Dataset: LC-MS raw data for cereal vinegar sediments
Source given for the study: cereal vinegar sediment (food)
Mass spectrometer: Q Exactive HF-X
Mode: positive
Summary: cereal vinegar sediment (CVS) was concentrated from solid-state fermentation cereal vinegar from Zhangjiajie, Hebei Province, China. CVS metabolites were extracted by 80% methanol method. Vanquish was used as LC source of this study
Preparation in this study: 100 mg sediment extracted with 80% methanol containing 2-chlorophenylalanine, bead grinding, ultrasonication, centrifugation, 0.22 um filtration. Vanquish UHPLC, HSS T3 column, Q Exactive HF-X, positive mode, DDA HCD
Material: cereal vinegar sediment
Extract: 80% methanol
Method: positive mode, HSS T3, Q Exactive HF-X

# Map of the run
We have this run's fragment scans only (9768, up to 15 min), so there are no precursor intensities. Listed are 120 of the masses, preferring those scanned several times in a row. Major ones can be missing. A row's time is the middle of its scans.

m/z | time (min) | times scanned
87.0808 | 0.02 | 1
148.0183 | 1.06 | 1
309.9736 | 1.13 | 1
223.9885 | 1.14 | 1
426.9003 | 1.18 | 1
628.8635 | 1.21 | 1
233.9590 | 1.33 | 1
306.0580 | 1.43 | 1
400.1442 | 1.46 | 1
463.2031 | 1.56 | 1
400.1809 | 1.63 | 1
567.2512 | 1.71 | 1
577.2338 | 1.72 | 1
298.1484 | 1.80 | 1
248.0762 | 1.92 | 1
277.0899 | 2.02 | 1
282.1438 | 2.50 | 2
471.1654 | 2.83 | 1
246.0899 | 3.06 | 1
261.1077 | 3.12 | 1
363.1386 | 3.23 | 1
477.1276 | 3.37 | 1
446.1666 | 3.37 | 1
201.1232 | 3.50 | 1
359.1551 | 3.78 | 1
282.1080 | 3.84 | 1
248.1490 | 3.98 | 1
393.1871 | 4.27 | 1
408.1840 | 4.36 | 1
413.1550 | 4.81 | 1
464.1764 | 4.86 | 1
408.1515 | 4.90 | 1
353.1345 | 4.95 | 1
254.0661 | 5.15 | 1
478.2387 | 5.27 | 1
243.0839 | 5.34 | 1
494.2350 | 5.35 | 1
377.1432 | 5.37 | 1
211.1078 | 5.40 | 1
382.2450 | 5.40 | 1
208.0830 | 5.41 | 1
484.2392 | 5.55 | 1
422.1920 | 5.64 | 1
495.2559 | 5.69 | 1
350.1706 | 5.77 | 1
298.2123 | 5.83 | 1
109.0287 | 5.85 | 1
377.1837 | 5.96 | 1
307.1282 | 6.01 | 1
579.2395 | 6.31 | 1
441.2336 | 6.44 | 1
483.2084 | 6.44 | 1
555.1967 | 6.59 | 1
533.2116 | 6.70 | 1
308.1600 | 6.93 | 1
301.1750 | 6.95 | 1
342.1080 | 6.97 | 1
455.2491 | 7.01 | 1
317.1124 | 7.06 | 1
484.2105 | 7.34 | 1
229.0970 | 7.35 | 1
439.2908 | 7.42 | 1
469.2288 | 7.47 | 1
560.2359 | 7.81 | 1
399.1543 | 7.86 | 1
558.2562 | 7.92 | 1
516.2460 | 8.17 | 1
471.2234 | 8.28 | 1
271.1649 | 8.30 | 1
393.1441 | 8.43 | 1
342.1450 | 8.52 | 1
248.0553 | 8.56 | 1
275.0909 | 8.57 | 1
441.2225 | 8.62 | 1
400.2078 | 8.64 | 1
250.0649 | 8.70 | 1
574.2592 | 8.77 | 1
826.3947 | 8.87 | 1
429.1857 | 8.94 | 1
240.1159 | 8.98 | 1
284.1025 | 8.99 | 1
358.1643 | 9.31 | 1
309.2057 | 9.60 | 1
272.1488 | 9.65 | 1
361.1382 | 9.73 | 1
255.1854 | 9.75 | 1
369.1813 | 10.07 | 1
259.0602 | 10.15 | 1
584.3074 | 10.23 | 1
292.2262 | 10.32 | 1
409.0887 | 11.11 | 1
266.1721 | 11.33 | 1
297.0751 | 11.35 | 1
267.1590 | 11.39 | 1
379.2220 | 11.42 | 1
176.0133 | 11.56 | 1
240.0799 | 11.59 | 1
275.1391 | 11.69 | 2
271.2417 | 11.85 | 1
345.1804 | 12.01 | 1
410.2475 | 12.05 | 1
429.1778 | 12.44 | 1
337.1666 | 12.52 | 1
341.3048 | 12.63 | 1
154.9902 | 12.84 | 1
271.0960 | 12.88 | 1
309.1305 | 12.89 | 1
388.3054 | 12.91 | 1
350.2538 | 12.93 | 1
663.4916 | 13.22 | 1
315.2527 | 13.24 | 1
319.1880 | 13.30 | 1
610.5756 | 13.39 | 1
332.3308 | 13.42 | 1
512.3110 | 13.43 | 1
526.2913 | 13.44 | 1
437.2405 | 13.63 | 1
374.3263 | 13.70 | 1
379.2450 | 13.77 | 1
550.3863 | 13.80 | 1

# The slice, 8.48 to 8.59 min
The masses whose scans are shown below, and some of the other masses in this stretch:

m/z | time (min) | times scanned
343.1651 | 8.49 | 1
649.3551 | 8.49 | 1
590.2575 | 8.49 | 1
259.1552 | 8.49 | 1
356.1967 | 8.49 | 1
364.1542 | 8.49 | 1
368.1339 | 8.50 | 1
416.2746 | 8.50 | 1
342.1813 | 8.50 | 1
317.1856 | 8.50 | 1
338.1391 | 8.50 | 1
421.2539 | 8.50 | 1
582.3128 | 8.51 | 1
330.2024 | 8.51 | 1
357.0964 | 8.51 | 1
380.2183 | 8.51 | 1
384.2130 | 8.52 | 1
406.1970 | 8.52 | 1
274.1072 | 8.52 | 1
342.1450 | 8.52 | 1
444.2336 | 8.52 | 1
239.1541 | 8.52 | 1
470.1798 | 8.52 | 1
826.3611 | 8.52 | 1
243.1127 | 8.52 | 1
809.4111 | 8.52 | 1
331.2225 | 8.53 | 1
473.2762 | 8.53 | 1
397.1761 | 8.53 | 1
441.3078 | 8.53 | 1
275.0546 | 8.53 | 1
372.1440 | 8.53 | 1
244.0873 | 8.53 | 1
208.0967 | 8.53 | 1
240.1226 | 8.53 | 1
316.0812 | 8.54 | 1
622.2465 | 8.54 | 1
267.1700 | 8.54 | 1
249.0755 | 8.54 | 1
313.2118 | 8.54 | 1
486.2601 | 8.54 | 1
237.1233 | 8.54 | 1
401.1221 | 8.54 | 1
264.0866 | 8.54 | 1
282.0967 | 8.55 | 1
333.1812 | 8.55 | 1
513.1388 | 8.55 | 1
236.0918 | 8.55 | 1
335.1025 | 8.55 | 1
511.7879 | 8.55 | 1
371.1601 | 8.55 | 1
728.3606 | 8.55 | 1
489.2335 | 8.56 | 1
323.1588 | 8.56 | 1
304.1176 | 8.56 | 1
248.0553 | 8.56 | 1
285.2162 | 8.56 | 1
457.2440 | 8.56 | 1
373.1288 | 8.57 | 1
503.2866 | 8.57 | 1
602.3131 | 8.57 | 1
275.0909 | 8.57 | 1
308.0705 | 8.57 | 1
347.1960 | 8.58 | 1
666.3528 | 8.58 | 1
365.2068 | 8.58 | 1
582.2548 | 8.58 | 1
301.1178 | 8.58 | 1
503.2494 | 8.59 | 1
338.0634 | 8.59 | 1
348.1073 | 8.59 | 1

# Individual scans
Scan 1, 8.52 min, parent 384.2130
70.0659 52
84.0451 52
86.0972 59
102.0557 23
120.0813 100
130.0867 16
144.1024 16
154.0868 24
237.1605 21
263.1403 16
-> The ion is C18H30N3O6+. This ion alone may not settle the call. Confidence 0.90.
Fragment ions:
m/z 70.0659 C4H8N+
m/z 84.0451 C4H6NO+
m/z 86.0972 C5H12N+
m/z 102.0557 C4H8NO2+
m/z 120.0813 C8H10N+
m/z 130.0867 C6H12NO2+
m/z 144.1024 C7H14NO2+
m/z 154.0868 C8H12NO2+
m/z 237.1605 C13H21N2O2+ loss of C5H9NO4
m/z 263.1403 C14H19N2O3+ loss of C4H11NO3

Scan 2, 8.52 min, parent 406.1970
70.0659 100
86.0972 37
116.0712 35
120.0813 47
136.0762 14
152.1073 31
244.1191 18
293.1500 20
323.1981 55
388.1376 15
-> C20H28N3O6+; most likely C20H27N3O6 as [M+H]+. No structure assigned. Confidence 0.81.
Fragment ions:
m/z 70.0659 C4H8N+
m/z 86.0972 C5H12N+
m/z 116.0712 C5H10NO2+
m/z 120.0813 C8H10N+
m/z 136.0762 C8H10NO+
m/z 152.1073 C9H14NO+
m/z 244.1191 C11H18NO5+ loss of C9H10N2O
m/z 293.1500 C15H21N2O4+ loss of C5H7NO2
m/z 323.1981 C17H27N2O4+ loss of C3HNO2

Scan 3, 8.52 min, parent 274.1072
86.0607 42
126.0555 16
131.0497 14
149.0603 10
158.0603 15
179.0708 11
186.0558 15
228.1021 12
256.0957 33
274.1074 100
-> The ion is C15H16NO4+. Confidence 0.99.
Fragment ions:
m/z 86.0607 C4H8NO+ loss of C11H8O3
m/z 126.0555 C6H8NO2+ loss of C9H8O2
m/z 131.0497 C9H7O+ loss of C6H9NO3
m/z 149.0603 C9H9O2+ loss of C6H7NO2
m/z 158.0603 C10H8NO+ loss of C5H8O3
m/z 179.0708 C10H11O3+ loss of C5H5NO
m/z 186.0558 C11H8NO2+ loss of C4H8O2
m/z 228.1021 C14H14NO2+ loss of CH2O2
m/z 274.1074 C15H16NO4+ precursor

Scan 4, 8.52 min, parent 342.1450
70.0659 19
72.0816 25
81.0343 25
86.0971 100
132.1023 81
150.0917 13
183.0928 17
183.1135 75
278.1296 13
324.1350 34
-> Best ion formula, uncertain: C18H20N3O4+. Confidence 0.72.
Fragment ions:
m/z 70.0659 C4H8N+
m/z 72.0816 C4H10N+
m/z 81.0343 C5H5O+
m/z 86.0971 C5H12N+
m/z 132.1023 C6H14NO2+
m/z 150.0917 C9H12NO+ loss of C9H8N2O3
m/z 183.0928 C12H11N2+ loss of C6H9NO4
m/z 183.1135 C9H15N2O2+ loss of C9H5NO2
m/z 278.1296 C17H16N3O+ loss of CH2O2 + H2O
m/z 324.1350 C18H18N3O3+ loss of H2O

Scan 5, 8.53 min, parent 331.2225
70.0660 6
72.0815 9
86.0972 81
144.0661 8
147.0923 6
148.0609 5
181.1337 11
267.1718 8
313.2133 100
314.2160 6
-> C16H31N2O5+; most likely C16H30N2O5 as [M+H]+. No structure assigned. Confidence 0.84.
Fragment ions:
m/z 70.0660 C4H8N+
m/z 72.0815 C4H10N+
m/z 86.0972 C5H12N+
m/z 144.0661 C6H10NO3+ loss of C10H21NO2
m/z 147.0923 C9H11N2+
m/z 148.0609 C5H10NO4+ loss of C11H21NO
m/z 181.1337 C10H17N2O+ loss of C6H14O4
m/z 267.1718 C14H23N2O3+
m/z 313.2133 C16H29N2O4+ loss of H2O

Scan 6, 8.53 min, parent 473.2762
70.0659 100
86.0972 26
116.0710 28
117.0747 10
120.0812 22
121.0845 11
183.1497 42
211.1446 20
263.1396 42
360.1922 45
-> C25H37N4O5+; most likely C25H36N4O5 as [M+H]+. No structure assigned. Confidence 0.97.
Fragment ions:
m/z 70.0659 C4H8N+
m/z 86.0972 C5H12N+
m/z 116.0710 C5H10NO2+
m/z 120.0812 C8H10N+
m/z 183.1497 C10H19N2O+
m/z 211.1446 C11H19N2O2+
m/z 263.1396 C14H19N2O3+
m/z 360.1922 C19H26N3O4+ loss of C6H11NO
Structure candidates for C25H36N4O5 [M+H]+, most likely first:
CCC(C)C(N)C(=O)N1CCCC1C(=O)N1CCCC1C(=O)NC(Cc1ccccc1)C(=O)O (in silico) 0.12
CC(C)CC(N)C(=O)N1CCCC1C(=O)N1CCCC1C(=O)NC(Cc1ccccc1)C(=O)O (in silico) 0.06
something else 0.82

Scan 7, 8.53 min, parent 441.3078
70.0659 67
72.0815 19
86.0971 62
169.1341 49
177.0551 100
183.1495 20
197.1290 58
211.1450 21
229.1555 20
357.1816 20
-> C22H41N4O5+; most likely C22H40N4O5 as [M+H]+. No structure assigned. Confidence 0.97.
Fragment ions:
m/z 70.0659 C4H8N+
m/z 72.0815 C4H10N+
m/z 86.0971 C5H12N+
m/z 169.1341 C9H17N2O+
m/z 177.0551 C10H9O3+
m/z 183.1495 C10H19N2O+
m/z 197.1290 C10H17N2O2+
m/z 211.1450 C11H19N2O2+
m/z 229.1555 C11H21N2O3+

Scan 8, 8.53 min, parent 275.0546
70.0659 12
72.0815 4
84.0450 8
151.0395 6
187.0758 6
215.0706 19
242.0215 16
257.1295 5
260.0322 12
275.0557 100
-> Likely calcium adduct ion: CaC8H15N2O6+. Confidence 0.61.

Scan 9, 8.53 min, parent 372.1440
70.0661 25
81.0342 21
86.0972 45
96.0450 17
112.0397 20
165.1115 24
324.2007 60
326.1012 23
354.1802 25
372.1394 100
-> By mass alone: 112.0397 C5H6NO2+, 96.0450 C5H6NO+, 86.0972 C5H12N+, 81.0342 C5H5O+. Often a marker: 86.0972 (leucine or isoleucine immonium); isomers are possible.

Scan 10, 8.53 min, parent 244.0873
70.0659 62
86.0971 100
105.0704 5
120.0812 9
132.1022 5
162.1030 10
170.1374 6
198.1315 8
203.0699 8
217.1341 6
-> By mass alone: 105.0704 C8H9+, 86.0971 C5H12N+, 70.0659 C4H8N+. Often a marker: 86.0971 (leucine or isoleucine immonium), 70.0659 (proline immonium); isomers are possible.

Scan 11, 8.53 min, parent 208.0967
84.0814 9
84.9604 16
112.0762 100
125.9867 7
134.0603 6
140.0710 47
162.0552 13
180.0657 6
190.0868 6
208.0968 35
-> The ion is C11H14NO3+. Confidence 1.00. Likely class: Organooxygen compounds.
Fragment ions:
m/z 84.0814 C5H10N+ loss of C6H4O3
m/z 112.0762 C6H10NO+ loss of C5H4O2
m/z 134.0603 C8H8NO+ loss of C3H6O2
m/z 140.0710 C7H10NO2+ loss of C4H4O
m/z 162.0552 C9H8NO2+ loss of C2H6O
m/z 180.0657 C9H10NO3+ loss of C2H4
m/z 190.0868 C11H12NO2+ loss of H2O
m/z 208.0968 C11H14NO3+ precursor

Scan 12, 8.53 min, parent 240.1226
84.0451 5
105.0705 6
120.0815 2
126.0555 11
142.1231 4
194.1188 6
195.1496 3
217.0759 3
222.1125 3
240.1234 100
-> The ion is C12H18NO4+. Confidence 0.95.
Fragment ions:
m/z 84.0451 C4H6NO+ loss of C8H12O3
m/z 105.0705 C8H9+ loss of C4H9NO4
m/z 120.0815 C8H10N+ loss of C4H8O4
m/z 126.0555 C6H8NO2+ loss of C6H10O2
m/z 142.1231 C8H16NO+ loss of C4H2O3
m/z 194.1188 C11H16NO2+ loss of CH2O2
m/z 222.1125 C12H16NO3+ loss of H2O
m/z 240.1234 C12H18NO4+ precursor

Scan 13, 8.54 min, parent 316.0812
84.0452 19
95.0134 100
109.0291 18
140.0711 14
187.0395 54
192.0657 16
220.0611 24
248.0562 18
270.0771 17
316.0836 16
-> C16H14NO6+; most likely C16H13NO6 as [M+H]+. No structure assigned. Confidence 0.83.
Fragment ions:
m/z 84.0452 C4H6NO+
m/z 95.0134 C5H3O2+
m/z 109.0291 C6H5O2+
m/z 187.0395 C11H7O3+ loss of C5H7NO3
m/z 192.0657 C10H10NO3+ loss of C6H4O3
m/z 220.0611 C11H10NO4+ loss of C5H4O2
m/z 248.0562 C12H10NO5+ loss of C4H4O
m/z 270.0771 C15H12NO4+ loss of CH2O2
m/z 316.0836 C16H14NO6+ precursor

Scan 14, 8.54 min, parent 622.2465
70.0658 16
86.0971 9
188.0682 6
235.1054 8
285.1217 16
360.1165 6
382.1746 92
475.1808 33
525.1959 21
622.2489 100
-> By mass alone: 86.0971 C5H12N+, 70.0658 C4H8N+. Often a marker: 70.0658 (proline immonium); isomers are possible.

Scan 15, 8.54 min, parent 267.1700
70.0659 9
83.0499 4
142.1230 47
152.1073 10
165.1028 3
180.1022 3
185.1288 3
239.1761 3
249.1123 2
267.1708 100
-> The ion is C14H23N2O3+. Confidence 1.00. Likely class: Carboxylic acids and derivatives.
Fragment ions:
m/z 70.0659 C4H8N+ loss of C10H15NO3
m/z 83.0499 C5H7O+ loss of C9H16N2O2
m/z 142.1230 C8H16NO+ loss of C6H7NO2
m/z 152.1073 C9H14NO+ loss of C5H9NO2
m/z 165.1028 C9H13N2O+ loss of C5H10O2
m/z 180.1022 C10H14NO2+ loss of C4H9NO
m/z 185.1288 C9H17N2O2+ loss of C5H6O
m/z 239.1761 C13H23N2O2+ loss of CO
m/z 267.1708 C14H23N2O3+ precursor

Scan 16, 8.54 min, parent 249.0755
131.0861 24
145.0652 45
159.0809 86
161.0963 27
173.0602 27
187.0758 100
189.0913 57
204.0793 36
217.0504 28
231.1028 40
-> The ion is C13H13O5+. Confidence 0.99.
Fragment ions:
m/z 131.0861 C10H11+ loss of C3H2O5
m/z 145.0652 C10H9O+ loss of C3H4O4
m/z 159.0809 C11H11O+ loss of C2H2O4
m/z 161.0963 C11H13O+ loss of C2O4
m/z 173.0602 C11H9O2+ loss of C2H4O3
m/z 187.0758 C12H11O2+ loss of CH2O3
m/z 204.0793 C12H12O3+•
m/z 217.0504 C12H9O4+ loss of CH4O

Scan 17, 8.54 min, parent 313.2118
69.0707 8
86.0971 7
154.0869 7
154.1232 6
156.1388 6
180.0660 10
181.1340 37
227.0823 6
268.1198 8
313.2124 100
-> Best ion formula, uncertain: C16H29N2O4+. Confidence 0.56.
Fragment ions:
m/z 69.0707 C5H9+
m/z 86.0971 C5H12N+
m/z 154.0869 C8H12NO2+ loss of C8H17NO2
m/z 154.1232 C9H16NO+ loss of C7H13NO3
m/z 156.1388 C9H18NO+ loss of C7H11NO3
m/z 181.1340 C10H17N2O+ loss of C6H12O3
m/z 313.2124 C16H29N2O4+ precursor

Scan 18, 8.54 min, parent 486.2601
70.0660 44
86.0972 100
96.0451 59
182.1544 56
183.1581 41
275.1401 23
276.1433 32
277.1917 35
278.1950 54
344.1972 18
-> Best ion formula, uncertain: C26H36N3O6+. This ion alone may not settle the call. Confidence 0.67.
Fragment ions:
m/z 70.0660 C4H8N+
m/z 86.0972 C5H12N+
m/z 96.0451 C5H6NO+
m/z 182.1544 C11H20NO+
m/z 275.1401 C15H19N2O3+
m/z 277.1917 C16H25N2O2+
m/z 344.1972 C19H26N3O3+ loss of C7H10O3

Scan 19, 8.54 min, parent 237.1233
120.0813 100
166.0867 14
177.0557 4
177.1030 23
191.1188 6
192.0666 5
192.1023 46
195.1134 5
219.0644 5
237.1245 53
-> The ion is C12H17N2O3+. Confidence 1.00.
Fragment ions:
m/z 120.0813 C8H10N+ loss of C4H7NO3
m/z 166.0867 C9H12NO2+ loss of C3H5NO
m/z 177.1030 C10H13N2O+ loss of C2H4O2
m/z 191.1188 C11H15N2O+ loss of CH2O2
m/z 192.0666 C10H10NO3+ loss of C2H7N
m/z 192.1023 C11H14NO2+ loss of CH3NO
m/z 195.1134 C10H15N2O2+ loss of C2H2O
m/z 237.1245 C12H17N2O3+ precursor

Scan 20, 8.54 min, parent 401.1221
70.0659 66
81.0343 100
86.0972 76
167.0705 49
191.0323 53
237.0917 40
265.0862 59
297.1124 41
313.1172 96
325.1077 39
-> By mass alone: 86.0972 C5H12N+, 81.0343 C5H5O+, 70.0659 C4H8N+. Often a marker: 86.0972 (leucine or isoleucine immonium), 70.0659 (proline immonium); isomers are possible.

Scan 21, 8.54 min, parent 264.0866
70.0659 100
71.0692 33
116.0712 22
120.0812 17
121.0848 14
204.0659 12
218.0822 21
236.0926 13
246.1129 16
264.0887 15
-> The ion is C13H14NO5+. Confidence 1.00.
Fragment ions:
m/z 70.0659 C4H8N+ loss of C9H6O5
m/z 116.0712 C5H10NO2+ loss of C8H4O3
m/z 120.0812 C8H10N+ loss of C5H4O5
m/z 204.0659 C11H10NO3+ loss of C2H4O2
m/z 218.0822 C12H12NO3+ loss of CH2O2
m/z 236.0926 C12H14NO4+ loss of CO
m/z 264.0887 C13H14NO5+ precursor

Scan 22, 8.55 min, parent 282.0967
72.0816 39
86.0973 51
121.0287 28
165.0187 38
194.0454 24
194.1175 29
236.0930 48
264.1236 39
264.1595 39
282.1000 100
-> C13H16NO6+; most likely C13H15NO6 as [M+H]+. No structure assigned. Confidence 0.97.
Fragment ions:
m/z 72.0816 C4H10N+
m/z 86.0973 C5H12N+ loss of C8H4O6
m/z 121.0287 C7H5O2+ loss of C6H11NO4
m/z 165.0187 C8H5O4+ loss of C5H11NO2
m/z 194.0454 C9H8NO4+ loss of C4H8O2
m/z 194.1175 C11H16NO2+ loss of C2O4
m/z 236.0930 C12H14NO4+ loss of CH2O2
m/z 282.1000 C13H16NO6+ precursor

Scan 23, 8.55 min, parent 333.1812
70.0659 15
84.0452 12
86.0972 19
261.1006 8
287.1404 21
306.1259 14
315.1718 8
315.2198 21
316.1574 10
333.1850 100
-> Losses from the precursor: NH3 to 316.1574, H2O to 315.1718, C2H6O to 287.1404. By mass alone: 86.0972 C5H12N+, 84.0452 C4H6NO+, 70.0659 C4H8N+. Often a marker: 86.0972 (leucine or isoleucine immonium), 84.0452 (glutamate or glutamine fragment), 70.0659 (proline immonium); isomers are possible.

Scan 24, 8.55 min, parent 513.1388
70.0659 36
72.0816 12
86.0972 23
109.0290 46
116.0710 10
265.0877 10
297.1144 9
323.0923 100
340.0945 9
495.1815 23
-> By mass alone: 116.0710 C5H10NO2+, 109.0290 C6H5O2+, 86.0972 C5H12N+, 72.0816 C4H10N+, 70.0659 C4H8N+. Often a marker: 86.0972 (leucine or isoleucine immonium), 70.0659 (proline immonium); isomers are possible.

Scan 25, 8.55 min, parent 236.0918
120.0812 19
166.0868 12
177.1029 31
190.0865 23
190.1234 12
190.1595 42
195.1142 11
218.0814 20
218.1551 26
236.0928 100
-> Best ion formula, uncertain: C12H14NO4+.

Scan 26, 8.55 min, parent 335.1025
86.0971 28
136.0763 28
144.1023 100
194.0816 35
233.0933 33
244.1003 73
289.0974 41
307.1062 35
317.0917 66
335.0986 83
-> Losses from the precursor: CH2O2 to 289.0974. By mass alone: 144.1023 C7H14NO2+, 136.0763 C8H10NO+, 86.0971 C5H12N+. Often a marker: 136.0763 (tyrosine immonium), 86.0971 (leucine or isoleucine immonium); isomers are possible.

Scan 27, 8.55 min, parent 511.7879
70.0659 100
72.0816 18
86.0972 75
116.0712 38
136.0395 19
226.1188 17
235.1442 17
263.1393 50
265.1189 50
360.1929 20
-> By mass alone: 136.0395 C7H6NO2+, 116.0712 C5H10NO2+, 86.0972 C5H12N+, 70.0659 C4H8N+. Often a marker: 86.0972 (leucine or isoleucine immonium), 70.0659 (proline immonium); isomers are possible.

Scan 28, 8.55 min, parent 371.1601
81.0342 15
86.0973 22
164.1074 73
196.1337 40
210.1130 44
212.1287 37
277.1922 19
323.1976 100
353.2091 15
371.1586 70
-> By mass alone: 164.1074 C10H14NO+, 86.0973 C5H12N+, 81.0342 C5H5O+. Often a marker: 86.0973 (leucine or isoleucine immonium); isomers are possible.

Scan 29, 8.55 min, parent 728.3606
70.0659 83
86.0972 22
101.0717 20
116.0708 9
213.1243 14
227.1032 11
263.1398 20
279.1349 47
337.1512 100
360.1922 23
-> By mass alone: 116.0708 C5H10NO2+, 101.0717 C4H9N2O+, 86.0972 C5H12N+, 70.0659 C4H8N+. Often a marker: 86.0972 (leucine or isoleucine immonium), 70.0659 (proline immonium); isomers are possible.

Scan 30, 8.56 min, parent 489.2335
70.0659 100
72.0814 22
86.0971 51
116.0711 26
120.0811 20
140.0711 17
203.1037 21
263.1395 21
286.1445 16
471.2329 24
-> By mass alone: 140.0711 C7H10NO2+, 120.0811 C8H10N+, 116.0711 C5H10NO2+, 86.0971 C5H12N+, 72.0814 C4H10N+, 70.0659 C4H8N+. Often a marker: 120.0811 (phenylalanine immonium), 86.0971 (leucine or isoleucine immonium), 70.0659 (proline immonium); isomers are possible.

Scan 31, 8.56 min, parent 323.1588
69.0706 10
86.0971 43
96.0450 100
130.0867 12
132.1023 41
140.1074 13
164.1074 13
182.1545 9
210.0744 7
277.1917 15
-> Best ion formula, uncertain: C16H23N2O5+. This ion alone may not settle the call. Confidence 0.52.
Fragment ions:
m/z 69.0706 C5H9+
m/z 86.0971 C5H12N+
m/z 96.0450 C5H6NO+
m/z 130.0867 C6H12NO2+ loss of C10H11NO3
m/z 132.1023 C6H14NO2+ loss of C10H9NO3
m/z 140.1074 C8H14NO+ loss of C8H9NO4
m/z 164.1074 C10H14NO+ loss of C6H9NO4
m/z 182.1545 C11H20NO+ loss of C5H3NO4

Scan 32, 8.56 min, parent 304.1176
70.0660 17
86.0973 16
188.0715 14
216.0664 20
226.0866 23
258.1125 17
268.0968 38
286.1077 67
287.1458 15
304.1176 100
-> The ion is C16H18NO5+. Confidence 1.00.
Fragment ions:
m/z 70.0660 C4H8N+
m/z 86.0973 C5H12N+
m/z 188.0715 C11H10NO2+ loss of C5H8O3
m/z 216.0664 C12H10NO3+ loss of C4H8O2
m/z 226.0866 C14H12NO2+ loss of C2H6O3
m/z 286.1077 C16H16NO4+ loss of H2O
m/z 304.1176 C16H18NO5+ precursor

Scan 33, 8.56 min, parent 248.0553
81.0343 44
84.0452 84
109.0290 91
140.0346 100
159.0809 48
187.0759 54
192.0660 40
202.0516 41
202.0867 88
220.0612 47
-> C12H10NO5+; most likely C12H9NO5 as [M+H]+. No structure assigned. Confidence 0.95.
Fragment ions:
m/z 81.0343 C5H5O+ loss of C7H5NO4
m/z 84.0452 C4H6NO+ loss of C8H4O4
m/z 109.0290 C6H5O2+ loss of C6H5NO3
m/z 140.0346 C6H6NO3+ loss of C6H4O2
m/z 192.0660 C10H10NO3+ loss of C2O2
m/z 202.0516 C11H8NO3+ loss of CH2O2
m/z 220.0612 C11H10NO4+ loss of CO

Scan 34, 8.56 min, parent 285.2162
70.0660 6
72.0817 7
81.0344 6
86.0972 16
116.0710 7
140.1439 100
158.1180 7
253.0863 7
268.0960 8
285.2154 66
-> Candidate ion formulas, none certain: C15H29N2O3+ 0.59. If right, neutral C15H28N2O3, [M+H]+. Assuming C15H29N2O3+: peaks explained: 158.1180 C8H16NO2+, 140.1439 C9H18N+, 116.0710 C5H10NO2+, 86.0972 C5H12N+, 81.0344 C5H5O+, 72.0817 C4H10N+, 70.0660 C4H8N+.

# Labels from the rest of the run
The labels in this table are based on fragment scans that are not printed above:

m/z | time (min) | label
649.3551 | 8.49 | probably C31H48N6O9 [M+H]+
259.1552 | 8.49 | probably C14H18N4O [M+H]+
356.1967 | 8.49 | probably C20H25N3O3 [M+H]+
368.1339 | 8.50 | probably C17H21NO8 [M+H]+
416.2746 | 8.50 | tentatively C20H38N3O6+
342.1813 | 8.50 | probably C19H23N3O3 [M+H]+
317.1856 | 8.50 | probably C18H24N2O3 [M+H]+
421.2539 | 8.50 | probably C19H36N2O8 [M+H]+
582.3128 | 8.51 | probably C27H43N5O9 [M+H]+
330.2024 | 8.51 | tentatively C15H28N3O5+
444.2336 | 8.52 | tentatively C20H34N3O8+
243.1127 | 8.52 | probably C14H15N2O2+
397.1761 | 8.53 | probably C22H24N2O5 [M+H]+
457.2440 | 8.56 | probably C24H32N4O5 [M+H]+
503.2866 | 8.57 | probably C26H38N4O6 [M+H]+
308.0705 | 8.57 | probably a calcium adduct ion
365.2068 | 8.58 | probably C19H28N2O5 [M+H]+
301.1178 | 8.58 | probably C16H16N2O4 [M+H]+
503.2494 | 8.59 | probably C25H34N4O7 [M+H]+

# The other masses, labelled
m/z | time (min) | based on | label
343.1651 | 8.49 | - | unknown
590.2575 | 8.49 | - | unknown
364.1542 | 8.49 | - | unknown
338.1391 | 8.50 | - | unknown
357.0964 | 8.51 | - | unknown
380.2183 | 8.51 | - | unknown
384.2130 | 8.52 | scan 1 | probably C18H30N3O6+
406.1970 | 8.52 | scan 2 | probably C20H27N3O6 [M+H]+
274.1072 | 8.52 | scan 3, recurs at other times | C15H16NO4+ (perhaps background, or a peak's tail)
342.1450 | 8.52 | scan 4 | tentatively C18H20N3O4+
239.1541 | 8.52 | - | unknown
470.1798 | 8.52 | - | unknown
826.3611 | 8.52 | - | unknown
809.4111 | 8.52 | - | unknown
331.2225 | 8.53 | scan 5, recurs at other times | probably C16H30N2O5 [M+H]+ (perhaps background, or a peak's tail)
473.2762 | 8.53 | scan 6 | probably C25H36N4O5 [M+H]+
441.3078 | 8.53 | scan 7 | probably C22H40N4O5 [M+H]+
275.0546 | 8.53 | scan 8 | probably a calcium adduct ion
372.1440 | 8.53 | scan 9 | unknown
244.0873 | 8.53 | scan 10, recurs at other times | unknown (perhaps background, or a peak's tail)
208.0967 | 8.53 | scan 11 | C11H14NO3+
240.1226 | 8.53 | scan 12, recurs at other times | C12H18NO4+ (perhaps background, or a peak's tail)
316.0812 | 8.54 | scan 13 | probably C16H13NO6 [M+H]+
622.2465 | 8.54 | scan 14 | unknown
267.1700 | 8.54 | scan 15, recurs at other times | C14H23N2O3+ (perhaps background, or a peak's tail)
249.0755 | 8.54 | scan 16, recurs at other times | C13H13O5+ (perhaps background, or a peak's tail)
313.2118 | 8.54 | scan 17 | tentatively C16H29N2O4+
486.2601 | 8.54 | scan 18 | tentatively C26H36N3O6+
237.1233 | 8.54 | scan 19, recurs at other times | C12H17N2O3+ (perhaps background, or a peak's tail)
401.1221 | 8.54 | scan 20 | unknown
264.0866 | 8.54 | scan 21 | C13H14NO5+
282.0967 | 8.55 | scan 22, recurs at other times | probably C13H15NO6 [M+H]+ (perhaps background, or a peak's tail)
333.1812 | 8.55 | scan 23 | unknown
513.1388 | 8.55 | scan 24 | unknown
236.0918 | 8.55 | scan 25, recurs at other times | tentatively C12H14NO4+ (perhaps background, or a peak's tail)
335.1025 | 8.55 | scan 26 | unknown
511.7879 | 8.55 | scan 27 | unknown
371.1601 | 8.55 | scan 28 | unknown
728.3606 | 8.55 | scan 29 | unknown
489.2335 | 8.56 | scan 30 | unknown
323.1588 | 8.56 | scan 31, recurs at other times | tentatively C16H23N2O5+ (perhaps background, or a peak's tail)
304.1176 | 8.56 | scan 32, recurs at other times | C16H18NO5+ (perhaps background, or a peak's tail)
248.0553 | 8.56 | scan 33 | probably C12H9NO5 [M+H]+
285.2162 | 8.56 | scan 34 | unknown
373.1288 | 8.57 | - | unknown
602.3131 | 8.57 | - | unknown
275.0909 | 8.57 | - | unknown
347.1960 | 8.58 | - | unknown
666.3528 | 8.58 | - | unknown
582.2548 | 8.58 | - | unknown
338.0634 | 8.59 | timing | probably [M+Na]+ of the molecule that gives 316.0812 (C16H13NO6)
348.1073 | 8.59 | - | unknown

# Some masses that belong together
- At 8.54 min, 2 masses probably come from one molecule, C16H13NO6: 316.0812 [M+H]+ and 338.0634 [M+Na]+.